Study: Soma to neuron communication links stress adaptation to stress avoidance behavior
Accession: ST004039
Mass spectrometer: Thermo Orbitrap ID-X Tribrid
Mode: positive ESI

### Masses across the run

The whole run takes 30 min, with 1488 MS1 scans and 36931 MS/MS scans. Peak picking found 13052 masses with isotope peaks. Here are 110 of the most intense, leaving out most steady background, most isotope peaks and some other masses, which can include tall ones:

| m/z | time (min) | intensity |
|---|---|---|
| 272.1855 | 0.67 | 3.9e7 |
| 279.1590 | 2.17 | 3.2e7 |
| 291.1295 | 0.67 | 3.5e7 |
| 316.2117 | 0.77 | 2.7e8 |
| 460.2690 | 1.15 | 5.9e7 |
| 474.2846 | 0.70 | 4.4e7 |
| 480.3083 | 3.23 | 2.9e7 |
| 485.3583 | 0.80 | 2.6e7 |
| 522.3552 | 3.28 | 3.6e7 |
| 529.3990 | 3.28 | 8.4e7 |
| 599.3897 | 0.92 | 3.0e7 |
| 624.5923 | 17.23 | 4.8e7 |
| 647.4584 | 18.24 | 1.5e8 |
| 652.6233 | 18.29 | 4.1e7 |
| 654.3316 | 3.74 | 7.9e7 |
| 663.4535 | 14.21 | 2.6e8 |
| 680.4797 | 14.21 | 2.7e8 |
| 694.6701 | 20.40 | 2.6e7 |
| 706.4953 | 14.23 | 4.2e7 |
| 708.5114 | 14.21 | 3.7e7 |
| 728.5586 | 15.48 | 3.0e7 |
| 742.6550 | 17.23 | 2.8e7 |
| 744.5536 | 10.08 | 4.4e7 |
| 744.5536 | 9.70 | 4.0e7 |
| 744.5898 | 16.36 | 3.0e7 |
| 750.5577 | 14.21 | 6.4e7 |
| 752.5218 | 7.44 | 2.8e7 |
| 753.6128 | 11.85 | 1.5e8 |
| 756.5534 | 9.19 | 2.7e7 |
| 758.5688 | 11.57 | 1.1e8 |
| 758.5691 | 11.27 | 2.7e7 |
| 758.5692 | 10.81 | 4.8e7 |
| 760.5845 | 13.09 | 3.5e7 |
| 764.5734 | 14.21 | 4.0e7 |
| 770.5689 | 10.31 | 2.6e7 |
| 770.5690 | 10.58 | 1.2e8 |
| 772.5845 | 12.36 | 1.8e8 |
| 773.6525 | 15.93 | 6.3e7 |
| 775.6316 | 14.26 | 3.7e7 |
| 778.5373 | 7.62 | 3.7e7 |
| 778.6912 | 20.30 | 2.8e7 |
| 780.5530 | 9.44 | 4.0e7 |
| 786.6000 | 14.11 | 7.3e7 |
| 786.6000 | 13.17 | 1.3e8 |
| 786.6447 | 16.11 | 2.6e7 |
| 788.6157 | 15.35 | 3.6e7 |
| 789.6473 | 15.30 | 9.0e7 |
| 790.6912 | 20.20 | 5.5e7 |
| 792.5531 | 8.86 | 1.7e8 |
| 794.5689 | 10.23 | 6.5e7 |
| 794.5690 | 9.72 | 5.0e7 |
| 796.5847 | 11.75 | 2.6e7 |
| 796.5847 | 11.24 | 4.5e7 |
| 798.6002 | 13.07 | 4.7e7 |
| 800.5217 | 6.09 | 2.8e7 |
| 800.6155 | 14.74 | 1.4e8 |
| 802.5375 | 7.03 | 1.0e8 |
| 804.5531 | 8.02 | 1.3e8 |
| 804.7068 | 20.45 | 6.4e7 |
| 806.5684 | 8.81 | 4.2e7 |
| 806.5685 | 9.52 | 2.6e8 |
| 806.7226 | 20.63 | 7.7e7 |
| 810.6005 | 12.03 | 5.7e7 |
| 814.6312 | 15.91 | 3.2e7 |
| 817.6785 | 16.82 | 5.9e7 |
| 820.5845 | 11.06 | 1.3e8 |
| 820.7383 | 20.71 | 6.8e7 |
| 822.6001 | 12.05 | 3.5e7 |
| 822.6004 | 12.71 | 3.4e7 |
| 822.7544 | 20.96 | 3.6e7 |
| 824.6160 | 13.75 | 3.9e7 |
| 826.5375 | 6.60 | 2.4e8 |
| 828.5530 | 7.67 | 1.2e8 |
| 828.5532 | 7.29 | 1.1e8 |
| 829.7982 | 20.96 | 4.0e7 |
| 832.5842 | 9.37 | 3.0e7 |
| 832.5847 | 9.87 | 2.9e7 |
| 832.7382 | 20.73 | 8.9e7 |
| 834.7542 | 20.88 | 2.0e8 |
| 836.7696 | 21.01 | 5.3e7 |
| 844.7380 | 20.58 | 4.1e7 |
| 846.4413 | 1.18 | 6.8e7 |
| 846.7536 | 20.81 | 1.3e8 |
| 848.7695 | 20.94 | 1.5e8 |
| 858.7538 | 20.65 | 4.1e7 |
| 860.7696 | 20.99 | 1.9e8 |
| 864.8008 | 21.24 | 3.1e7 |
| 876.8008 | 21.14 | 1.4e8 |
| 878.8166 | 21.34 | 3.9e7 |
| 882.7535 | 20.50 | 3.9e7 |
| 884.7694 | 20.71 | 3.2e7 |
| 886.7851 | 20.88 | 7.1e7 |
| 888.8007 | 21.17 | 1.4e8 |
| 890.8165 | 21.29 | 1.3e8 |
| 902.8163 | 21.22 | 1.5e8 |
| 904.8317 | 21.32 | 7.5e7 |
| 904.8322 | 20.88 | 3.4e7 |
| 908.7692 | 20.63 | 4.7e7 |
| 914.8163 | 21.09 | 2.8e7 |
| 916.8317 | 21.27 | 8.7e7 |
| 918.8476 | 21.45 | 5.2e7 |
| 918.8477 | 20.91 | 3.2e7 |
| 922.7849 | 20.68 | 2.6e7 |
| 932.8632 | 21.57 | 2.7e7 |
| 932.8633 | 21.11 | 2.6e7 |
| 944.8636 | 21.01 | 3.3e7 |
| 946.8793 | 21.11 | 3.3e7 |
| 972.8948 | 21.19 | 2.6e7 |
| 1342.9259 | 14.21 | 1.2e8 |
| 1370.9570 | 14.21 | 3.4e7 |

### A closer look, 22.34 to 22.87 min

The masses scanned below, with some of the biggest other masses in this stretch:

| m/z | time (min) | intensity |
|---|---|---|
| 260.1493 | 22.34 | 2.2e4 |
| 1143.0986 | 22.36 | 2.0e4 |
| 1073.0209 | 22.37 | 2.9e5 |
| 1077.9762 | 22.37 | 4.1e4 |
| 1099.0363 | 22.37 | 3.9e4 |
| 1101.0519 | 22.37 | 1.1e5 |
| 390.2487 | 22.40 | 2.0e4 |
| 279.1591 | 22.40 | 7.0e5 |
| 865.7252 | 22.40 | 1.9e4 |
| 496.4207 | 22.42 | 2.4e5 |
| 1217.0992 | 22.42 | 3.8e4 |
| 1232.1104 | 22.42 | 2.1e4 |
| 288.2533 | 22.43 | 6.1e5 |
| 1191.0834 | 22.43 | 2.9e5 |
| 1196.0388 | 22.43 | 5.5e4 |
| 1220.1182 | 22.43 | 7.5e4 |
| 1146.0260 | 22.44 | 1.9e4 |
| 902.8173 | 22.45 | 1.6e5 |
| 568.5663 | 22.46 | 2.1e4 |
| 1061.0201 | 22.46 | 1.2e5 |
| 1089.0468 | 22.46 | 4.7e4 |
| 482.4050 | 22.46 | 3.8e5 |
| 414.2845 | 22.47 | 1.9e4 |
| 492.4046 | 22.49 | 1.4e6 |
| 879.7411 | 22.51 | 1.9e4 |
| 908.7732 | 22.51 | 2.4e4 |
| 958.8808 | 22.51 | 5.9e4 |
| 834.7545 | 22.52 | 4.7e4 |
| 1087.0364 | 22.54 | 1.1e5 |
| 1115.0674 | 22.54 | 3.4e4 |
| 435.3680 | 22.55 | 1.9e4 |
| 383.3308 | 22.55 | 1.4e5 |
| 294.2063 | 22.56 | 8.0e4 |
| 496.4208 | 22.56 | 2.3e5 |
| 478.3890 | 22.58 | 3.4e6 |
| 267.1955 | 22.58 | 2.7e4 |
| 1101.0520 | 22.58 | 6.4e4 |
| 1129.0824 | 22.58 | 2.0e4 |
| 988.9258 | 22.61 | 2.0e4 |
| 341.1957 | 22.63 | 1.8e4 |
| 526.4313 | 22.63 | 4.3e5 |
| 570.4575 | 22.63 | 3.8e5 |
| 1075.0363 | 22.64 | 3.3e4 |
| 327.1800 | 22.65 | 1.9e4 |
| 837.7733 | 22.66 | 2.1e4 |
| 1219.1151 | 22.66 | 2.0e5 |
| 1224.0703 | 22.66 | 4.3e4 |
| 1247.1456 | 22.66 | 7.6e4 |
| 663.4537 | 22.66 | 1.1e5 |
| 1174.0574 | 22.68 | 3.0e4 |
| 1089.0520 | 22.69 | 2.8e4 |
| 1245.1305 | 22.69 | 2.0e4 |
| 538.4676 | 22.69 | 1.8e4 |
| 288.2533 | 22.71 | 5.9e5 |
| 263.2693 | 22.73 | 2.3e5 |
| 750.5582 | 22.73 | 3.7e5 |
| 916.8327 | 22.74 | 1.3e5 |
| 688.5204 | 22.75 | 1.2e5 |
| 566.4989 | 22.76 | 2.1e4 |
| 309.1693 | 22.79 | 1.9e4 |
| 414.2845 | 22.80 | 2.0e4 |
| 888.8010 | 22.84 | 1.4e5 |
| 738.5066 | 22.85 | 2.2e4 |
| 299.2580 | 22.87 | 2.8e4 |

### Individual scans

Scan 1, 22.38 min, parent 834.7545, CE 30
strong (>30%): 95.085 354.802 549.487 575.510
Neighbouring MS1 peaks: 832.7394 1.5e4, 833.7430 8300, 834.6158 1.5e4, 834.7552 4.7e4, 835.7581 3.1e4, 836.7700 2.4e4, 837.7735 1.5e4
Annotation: Ion formula C52H100NO6+; adduct and structure open. Class: Glycerolipids.
Peak assignments:
  95.085 C7H11+
  549.487 C35H65O4+

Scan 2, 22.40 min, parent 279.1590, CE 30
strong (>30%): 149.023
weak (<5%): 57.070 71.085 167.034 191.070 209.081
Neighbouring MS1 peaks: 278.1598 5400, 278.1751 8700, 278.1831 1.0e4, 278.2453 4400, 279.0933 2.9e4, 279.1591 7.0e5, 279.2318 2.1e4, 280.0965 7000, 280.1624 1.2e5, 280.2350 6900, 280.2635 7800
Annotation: Ion formula C16H23O4+; adduct and structure open.
Peak assignments:
  57.070 C4H9+
  149.023 C8H5O3+

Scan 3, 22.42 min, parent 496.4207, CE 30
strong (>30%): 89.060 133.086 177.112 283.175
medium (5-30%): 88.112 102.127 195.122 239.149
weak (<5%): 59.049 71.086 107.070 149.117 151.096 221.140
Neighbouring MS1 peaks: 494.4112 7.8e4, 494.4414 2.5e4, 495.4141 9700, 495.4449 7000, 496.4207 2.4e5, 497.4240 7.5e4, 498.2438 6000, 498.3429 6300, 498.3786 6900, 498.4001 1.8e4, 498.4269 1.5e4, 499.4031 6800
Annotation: Likely formula C26H54O7 ([M+NH4]+, ion C26H58NO7+). Class: Organooxygen compounds.
Peak assignments:
  195.122 C8H19O5+
  239.149 C10H23O6+
  283.175 C12H27O7+

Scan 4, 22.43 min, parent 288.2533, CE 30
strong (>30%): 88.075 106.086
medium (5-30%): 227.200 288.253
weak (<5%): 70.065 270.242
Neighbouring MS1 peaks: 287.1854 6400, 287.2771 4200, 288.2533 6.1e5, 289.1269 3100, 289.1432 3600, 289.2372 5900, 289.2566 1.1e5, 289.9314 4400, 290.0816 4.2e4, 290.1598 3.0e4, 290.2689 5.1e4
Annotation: [M+H]+, C16H33NO3, C(CCCCCCCCCC)C(=O)N(CCO)CCO, Lauryl diethanolamide [level 2] Chain, branch and double-bond positions are not determined. Class: Fatty Acyls.
Peak assignments:
  70.065 C4H8N+
  88.075 C4H10NO+
  106.086 C4H12NO2+
  227.200 C14H27O2+
  270.242 C16H32NO2+
  288.253 precursor

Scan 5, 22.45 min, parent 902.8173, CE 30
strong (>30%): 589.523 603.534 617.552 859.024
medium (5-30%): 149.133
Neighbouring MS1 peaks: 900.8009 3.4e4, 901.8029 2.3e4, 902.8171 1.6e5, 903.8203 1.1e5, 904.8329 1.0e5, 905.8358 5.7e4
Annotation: Level 3: TG 54:3 | C57H104O6 | [M+NH4]+.
Peak assignments:
  149.133 C11H17+
  603.534 C39H71O4+

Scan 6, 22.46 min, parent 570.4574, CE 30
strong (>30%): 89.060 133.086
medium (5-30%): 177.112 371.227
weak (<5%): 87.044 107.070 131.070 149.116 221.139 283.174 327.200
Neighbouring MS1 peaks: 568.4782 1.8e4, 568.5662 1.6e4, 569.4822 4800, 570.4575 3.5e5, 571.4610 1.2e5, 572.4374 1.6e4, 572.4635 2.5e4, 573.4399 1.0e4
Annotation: Likely formula C29H60O9 ([M+NH4]+, ion C29H64NO9+). Class: Organooxygen compounds.
Structure candidates for C29H60O9 [M+NH4]+, most likely first:
  CCCCCCCCCCCC(C)OCCOCCOCCOCCOCCOCCOCCOCCO, p=26%
  CCCCCCCCCCCCCOCCOCCOCCOCCOCCOCCOCCOCCO, p=14%
  CCCCCCCCCCC(CC)OCCOCCOCCOCCOCCOCCOCCOCCO (in silico), p=4%
  CCCCCCC(CCCCCC)OCCOCCOCCOCCOCCOCCOCCOCCO (in silico), p=3%
  not listed, p=53%
Peak assignments:
  87.044 C4H7O2+
  89.060 C4H9O2+
  133.086 C6H13O3+
  177.112 C8H17O4+
  371.227 C16H35O9+

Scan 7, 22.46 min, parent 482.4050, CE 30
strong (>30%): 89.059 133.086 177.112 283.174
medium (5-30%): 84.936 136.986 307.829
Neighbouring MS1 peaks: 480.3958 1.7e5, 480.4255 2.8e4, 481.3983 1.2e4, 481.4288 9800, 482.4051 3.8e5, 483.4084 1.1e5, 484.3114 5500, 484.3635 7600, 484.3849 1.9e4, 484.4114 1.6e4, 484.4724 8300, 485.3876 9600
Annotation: Likely formula C25H52O7 ([M+NH4]+, ion C25H56NO7+). Class: Organooxygen compounds.
Structure candidates for C25H52O7 [M+NH4]+, most likely first:
  CCCCCCCCCCCCCOCCOCCOCCOCCOCCOCCO, p=28%
  CCCCCCCCCCCC(C)OCCOCCOCCOCCOCCOCCO (in silico), p=6%
  not listed, p=66%

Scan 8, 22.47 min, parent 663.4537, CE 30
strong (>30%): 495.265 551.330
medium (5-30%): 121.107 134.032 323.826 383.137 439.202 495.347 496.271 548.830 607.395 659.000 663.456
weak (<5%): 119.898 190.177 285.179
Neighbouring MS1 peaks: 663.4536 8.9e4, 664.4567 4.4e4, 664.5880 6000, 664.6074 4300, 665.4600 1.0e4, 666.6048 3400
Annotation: C42H63O4P, seen as [M+H]+. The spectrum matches Tris(2,4-di-tert-butylphenyl)phosphate, C(C)(C)(C)c1cc(C(C)(C)C)ccc1OP(=O)(Oc1ccc(C(C)(C)C)cc1C(C)(C)C)Oc1ccc(C(C)(C)C)cc1C(C)(C)C (MSI level 2).
Peak assignments:
  439.202 C26H32O4P+
  495.265 C30H40O4P+
  663.456 precursor

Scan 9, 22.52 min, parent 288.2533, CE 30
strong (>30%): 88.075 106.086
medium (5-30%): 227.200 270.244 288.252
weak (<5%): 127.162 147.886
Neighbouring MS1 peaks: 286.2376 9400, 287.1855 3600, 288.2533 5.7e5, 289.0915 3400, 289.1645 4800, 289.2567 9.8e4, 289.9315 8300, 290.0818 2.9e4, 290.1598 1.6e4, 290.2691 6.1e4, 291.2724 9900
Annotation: Lauryl diethanolamide, CCCCCCCCCCCC(=O)N(CCO)CCO or a close isomer (C16H33NO3, [M+H]+). Class: Fatty Acyls.
Structure candidates for C16H33NO3 [M+H]+, most likely first:
  Lauryl diethanolamide, CCCCCCCCCCCC(=O)N(CCO)CCO, p=16%
  not listed, p=84%
Peak assignments:
  88.075 C4H10NO+
  106.086 C4H12NO2+
  227.200 C14H27O2+
  288.252 precursor

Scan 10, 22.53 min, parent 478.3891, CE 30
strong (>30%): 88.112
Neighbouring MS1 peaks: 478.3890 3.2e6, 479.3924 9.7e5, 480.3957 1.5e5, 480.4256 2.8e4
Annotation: Tentative composition C29H52NO4+. This scan alone may not settle the call.
Peak assignments:
  88.112 C5H14N+

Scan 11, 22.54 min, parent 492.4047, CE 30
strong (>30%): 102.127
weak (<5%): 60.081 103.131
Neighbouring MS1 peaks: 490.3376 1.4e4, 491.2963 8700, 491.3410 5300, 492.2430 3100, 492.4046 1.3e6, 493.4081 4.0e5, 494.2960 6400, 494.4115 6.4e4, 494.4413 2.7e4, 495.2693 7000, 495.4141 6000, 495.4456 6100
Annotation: Tentative composition C30H54NO4+.
Peak assignments:
  102.127 C6H16N+

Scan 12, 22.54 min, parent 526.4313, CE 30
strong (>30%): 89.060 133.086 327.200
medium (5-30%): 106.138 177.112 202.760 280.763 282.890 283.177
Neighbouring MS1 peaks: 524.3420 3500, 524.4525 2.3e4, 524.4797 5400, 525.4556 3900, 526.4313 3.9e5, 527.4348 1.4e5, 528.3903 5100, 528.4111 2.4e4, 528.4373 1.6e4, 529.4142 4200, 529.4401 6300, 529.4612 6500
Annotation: Likely formula C27H56O8 ([M+NH4]+, ion C27H60NO8+). Class: Organooxygen compounds.
Structure candidates for C27H56O8 [M+NH4]+, most likely first:
  CCCCCCCCCCCCCOCCOCCOCCOCCOCCOCCOCCO, p=19%
  CCCCCCCCCCCC(C)OCCOCCOCCOCCOCCOCCOCCO (in silico), p=10%
  not listed, p=71%
Peak assignments:
  327.200 C14H31O8+

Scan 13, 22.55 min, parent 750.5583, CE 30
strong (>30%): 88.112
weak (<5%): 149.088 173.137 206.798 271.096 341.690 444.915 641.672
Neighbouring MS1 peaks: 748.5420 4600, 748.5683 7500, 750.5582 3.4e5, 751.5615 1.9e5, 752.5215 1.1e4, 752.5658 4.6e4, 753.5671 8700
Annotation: Formula candidates: C47H77NO4P+, score 0.24. Fragments with one fitting formula: 88.112 C5H14N+.

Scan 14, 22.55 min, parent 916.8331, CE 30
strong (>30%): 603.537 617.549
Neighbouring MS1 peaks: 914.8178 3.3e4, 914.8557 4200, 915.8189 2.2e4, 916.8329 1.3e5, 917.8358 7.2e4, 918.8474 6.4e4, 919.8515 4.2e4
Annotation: Ion formula C58H110NO6+; adduct and structure open. This scan alone may not settle the call.

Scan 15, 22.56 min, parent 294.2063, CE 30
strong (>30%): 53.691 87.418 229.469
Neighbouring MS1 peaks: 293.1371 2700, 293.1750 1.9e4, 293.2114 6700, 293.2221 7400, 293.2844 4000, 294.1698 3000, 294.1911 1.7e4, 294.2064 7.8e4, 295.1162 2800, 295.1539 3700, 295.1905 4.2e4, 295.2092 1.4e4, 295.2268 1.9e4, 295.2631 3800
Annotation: Tentative composition C17H28NO3+. This scan alone may not settle the call. Much of the strong signal is not assigned to this ion.

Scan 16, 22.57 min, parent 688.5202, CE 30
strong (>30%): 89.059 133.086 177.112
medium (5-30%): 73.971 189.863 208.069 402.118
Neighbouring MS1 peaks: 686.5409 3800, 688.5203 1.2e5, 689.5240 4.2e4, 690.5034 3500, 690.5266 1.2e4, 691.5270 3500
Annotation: [M+NH4]+ of C34H70O12; a weak lead is CCCCCCCCCCCCOCCOCCOCCOCCOCCOCCOCCOCCOCCOCCOCCO or something close to it.
Peak assignments:
  89.059 C4H9O2+
  133.086 C6H13O3+
  177.112 C8H17O4+

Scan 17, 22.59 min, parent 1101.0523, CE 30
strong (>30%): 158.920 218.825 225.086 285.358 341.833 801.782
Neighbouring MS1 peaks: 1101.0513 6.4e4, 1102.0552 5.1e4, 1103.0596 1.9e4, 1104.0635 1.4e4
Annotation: Tentative composition C71H138NO6+. This scan alone may not settle the call. Much of the strong signal is not assigned to this ion.

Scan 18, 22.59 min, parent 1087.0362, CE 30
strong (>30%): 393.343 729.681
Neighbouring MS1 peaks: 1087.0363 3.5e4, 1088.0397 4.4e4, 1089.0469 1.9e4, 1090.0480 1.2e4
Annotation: Tentative composition C70H136NO6+. This scan alone may not settle the call.

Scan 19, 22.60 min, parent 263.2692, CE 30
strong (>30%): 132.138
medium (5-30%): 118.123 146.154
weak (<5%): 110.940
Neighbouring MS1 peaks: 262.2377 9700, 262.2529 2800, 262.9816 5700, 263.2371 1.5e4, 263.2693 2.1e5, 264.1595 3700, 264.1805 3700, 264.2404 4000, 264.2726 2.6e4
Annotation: Tentative composition C14H35N2O2+. This scan alone may not settle the call.
Peak assignments:
  118.123 C6H16NO+
  132.138 C7H18NO+
  146.154 C8H20NO+

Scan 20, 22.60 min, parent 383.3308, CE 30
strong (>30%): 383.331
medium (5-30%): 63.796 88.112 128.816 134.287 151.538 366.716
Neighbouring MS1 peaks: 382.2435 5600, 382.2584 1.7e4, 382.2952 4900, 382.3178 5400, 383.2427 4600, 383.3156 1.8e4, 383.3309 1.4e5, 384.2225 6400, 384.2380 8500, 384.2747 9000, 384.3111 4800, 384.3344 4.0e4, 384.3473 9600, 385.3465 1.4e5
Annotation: Ion formula C27H43O+; adduct and structure open. This scan alone may not settle the call.

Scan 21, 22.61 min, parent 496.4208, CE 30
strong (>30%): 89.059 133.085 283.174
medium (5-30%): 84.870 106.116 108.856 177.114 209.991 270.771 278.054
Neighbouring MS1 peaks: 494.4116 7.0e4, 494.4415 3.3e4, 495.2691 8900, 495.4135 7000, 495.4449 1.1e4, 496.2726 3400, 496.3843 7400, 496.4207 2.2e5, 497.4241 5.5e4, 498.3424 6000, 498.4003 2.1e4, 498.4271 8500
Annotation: Likely formula C26H54O7 ([M+NH4]+, ion C26H58NO7+).
Peak assignments:
  283.174 C12H27O7+

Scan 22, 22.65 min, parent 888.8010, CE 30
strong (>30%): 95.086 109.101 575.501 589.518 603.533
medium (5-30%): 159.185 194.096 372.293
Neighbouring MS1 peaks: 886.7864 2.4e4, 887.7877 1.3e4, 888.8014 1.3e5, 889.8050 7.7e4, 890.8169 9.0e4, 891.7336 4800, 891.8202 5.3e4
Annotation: Ion formula C56H106NO6+; adduct and structure open.
Peak assignments:
  95.086 C7H11+
  109.101 C8H13+
  194.096 C14H12N+
  575.501 C37H67O4+
  589.518 C38H69O4+
  603.533 C39H71O4+

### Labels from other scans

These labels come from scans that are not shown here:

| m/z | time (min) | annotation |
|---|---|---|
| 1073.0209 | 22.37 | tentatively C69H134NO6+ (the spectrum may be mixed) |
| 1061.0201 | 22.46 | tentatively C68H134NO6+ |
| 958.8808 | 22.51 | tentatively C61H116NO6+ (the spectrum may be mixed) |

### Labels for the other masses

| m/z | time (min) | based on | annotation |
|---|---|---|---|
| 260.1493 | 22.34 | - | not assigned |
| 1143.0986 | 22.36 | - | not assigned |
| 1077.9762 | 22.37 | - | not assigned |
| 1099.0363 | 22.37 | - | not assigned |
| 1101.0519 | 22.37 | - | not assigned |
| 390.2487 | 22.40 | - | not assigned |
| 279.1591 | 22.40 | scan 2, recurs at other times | C16H23O4+ (perhaps background, or a peak's tail) |
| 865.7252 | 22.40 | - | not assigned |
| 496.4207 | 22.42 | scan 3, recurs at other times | probably C26H54O7 [M+NH4]+ (perhaps background, or a peak's tail) |
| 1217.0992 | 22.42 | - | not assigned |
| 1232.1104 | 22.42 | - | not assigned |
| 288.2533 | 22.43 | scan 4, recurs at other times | putatively Lauryl diethanolamide or an isomer, C16H33NO3 [M+H]+, usually a lab contaminant (perhaps background, or a peak's tail) |
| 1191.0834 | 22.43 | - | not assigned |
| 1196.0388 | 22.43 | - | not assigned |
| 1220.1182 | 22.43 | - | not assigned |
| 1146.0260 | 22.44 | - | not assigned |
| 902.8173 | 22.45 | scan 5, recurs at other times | TG 54:3, C57H104O6 [M+NH4]+ (perhaps background, or a peak's tail) |
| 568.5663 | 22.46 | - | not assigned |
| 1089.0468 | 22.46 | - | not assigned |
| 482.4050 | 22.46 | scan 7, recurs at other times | probably C25H52O7 [M+NH4]+ (perhaps background, or a peak's tail) |
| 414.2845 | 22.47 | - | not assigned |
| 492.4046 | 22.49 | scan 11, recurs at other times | tentatively C30H54NO4+ (perhaps background, or a peak's tail) |
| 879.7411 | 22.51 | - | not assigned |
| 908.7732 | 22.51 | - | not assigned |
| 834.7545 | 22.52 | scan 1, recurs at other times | C52H100NO6+ (perhaps background, or a peak's tail) |
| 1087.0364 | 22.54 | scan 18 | tentatively C70H136NO6+ |
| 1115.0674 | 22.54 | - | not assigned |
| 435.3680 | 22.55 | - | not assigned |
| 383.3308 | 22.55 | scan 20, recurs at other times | probably C27H43O+ (perhaps background, or a peak's tail) |
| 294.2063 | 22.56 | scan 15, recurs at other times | tentatively C17H28NO3+ (the spectrum may be mixed) (perhaps background, or a peak's tail) |
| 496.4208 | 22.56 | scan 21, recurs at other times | probably C26H54O7 [M+NH4]+ (perhaps background, or a peak's tail) |
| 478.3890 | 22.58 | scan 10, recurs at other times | tentatively C29H52NO4+ (perhaps background, or a peak's tail) |
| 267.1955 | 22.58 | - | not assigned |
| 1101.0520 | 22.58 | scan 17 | tentatively C71H138NO6+ (the spectrum may be mixed) |
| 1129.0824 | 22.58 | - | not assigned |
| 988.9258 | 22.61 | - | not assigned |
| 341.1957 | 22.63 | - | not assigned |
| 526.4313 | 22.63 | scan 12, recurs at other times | probably C27H56O8 [M+NH4]+ (perhaps background, or a peak's tail) |
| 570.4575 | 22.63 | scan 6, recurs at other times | probably C29H60O9 [M+NH4]+ (perhaps background, or a peak's tail) |
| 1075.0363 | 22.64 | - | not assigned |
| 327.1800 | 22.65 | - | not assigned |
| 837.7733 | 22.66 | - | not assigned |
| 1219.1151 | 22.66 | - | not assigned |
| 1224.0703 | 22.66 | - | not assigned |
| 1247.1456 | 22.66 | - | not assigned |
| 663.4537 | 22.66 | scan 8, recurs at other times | putatively Tris(2,4-di-tert-butylphenyl)phosphate, C42H63O4P [M+H]+, usually a lab contaminant (perhaps background, or a peak's tail) |
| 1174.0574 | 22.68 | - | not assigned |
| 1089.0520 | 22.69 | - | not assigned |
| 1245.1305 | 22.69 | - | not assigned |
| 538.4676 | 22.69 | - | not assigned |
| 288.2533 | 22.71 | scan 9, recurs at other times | Lauryl diethanolamide or an isomer, C16H33NO3 [M+H]+, usually a lab contaminant (perhaps background, or a peak's tail) |
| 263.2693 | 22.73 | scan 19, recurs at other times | tentatively C14H35N2O2+ (perhaps background, or a peak's tail) |
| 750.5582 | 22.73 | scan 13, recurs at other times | not assigned (perhaps background, or a peak's tail) |
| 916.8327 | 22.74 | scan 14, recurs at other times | probably C58H110NO6+ (perhaps background, or a peak's tail) |
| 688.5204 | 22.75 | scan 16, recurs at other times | tentatively CCCCCCCCCCCCOCCOCCOCCOCCOCCOCCOCCOCCOCCOCCOCCO or an isomer, C34H70O12 [M+NH4]+, usually a lab contaminant (perhaps background, or a peak's tail) |
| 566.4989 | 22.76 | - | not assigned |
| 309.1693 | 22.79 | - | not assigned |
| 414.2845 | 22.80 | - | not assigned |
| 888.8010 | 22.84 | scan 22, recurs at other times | C56H106NO6+ (perhaps background, or a peak's tail) |
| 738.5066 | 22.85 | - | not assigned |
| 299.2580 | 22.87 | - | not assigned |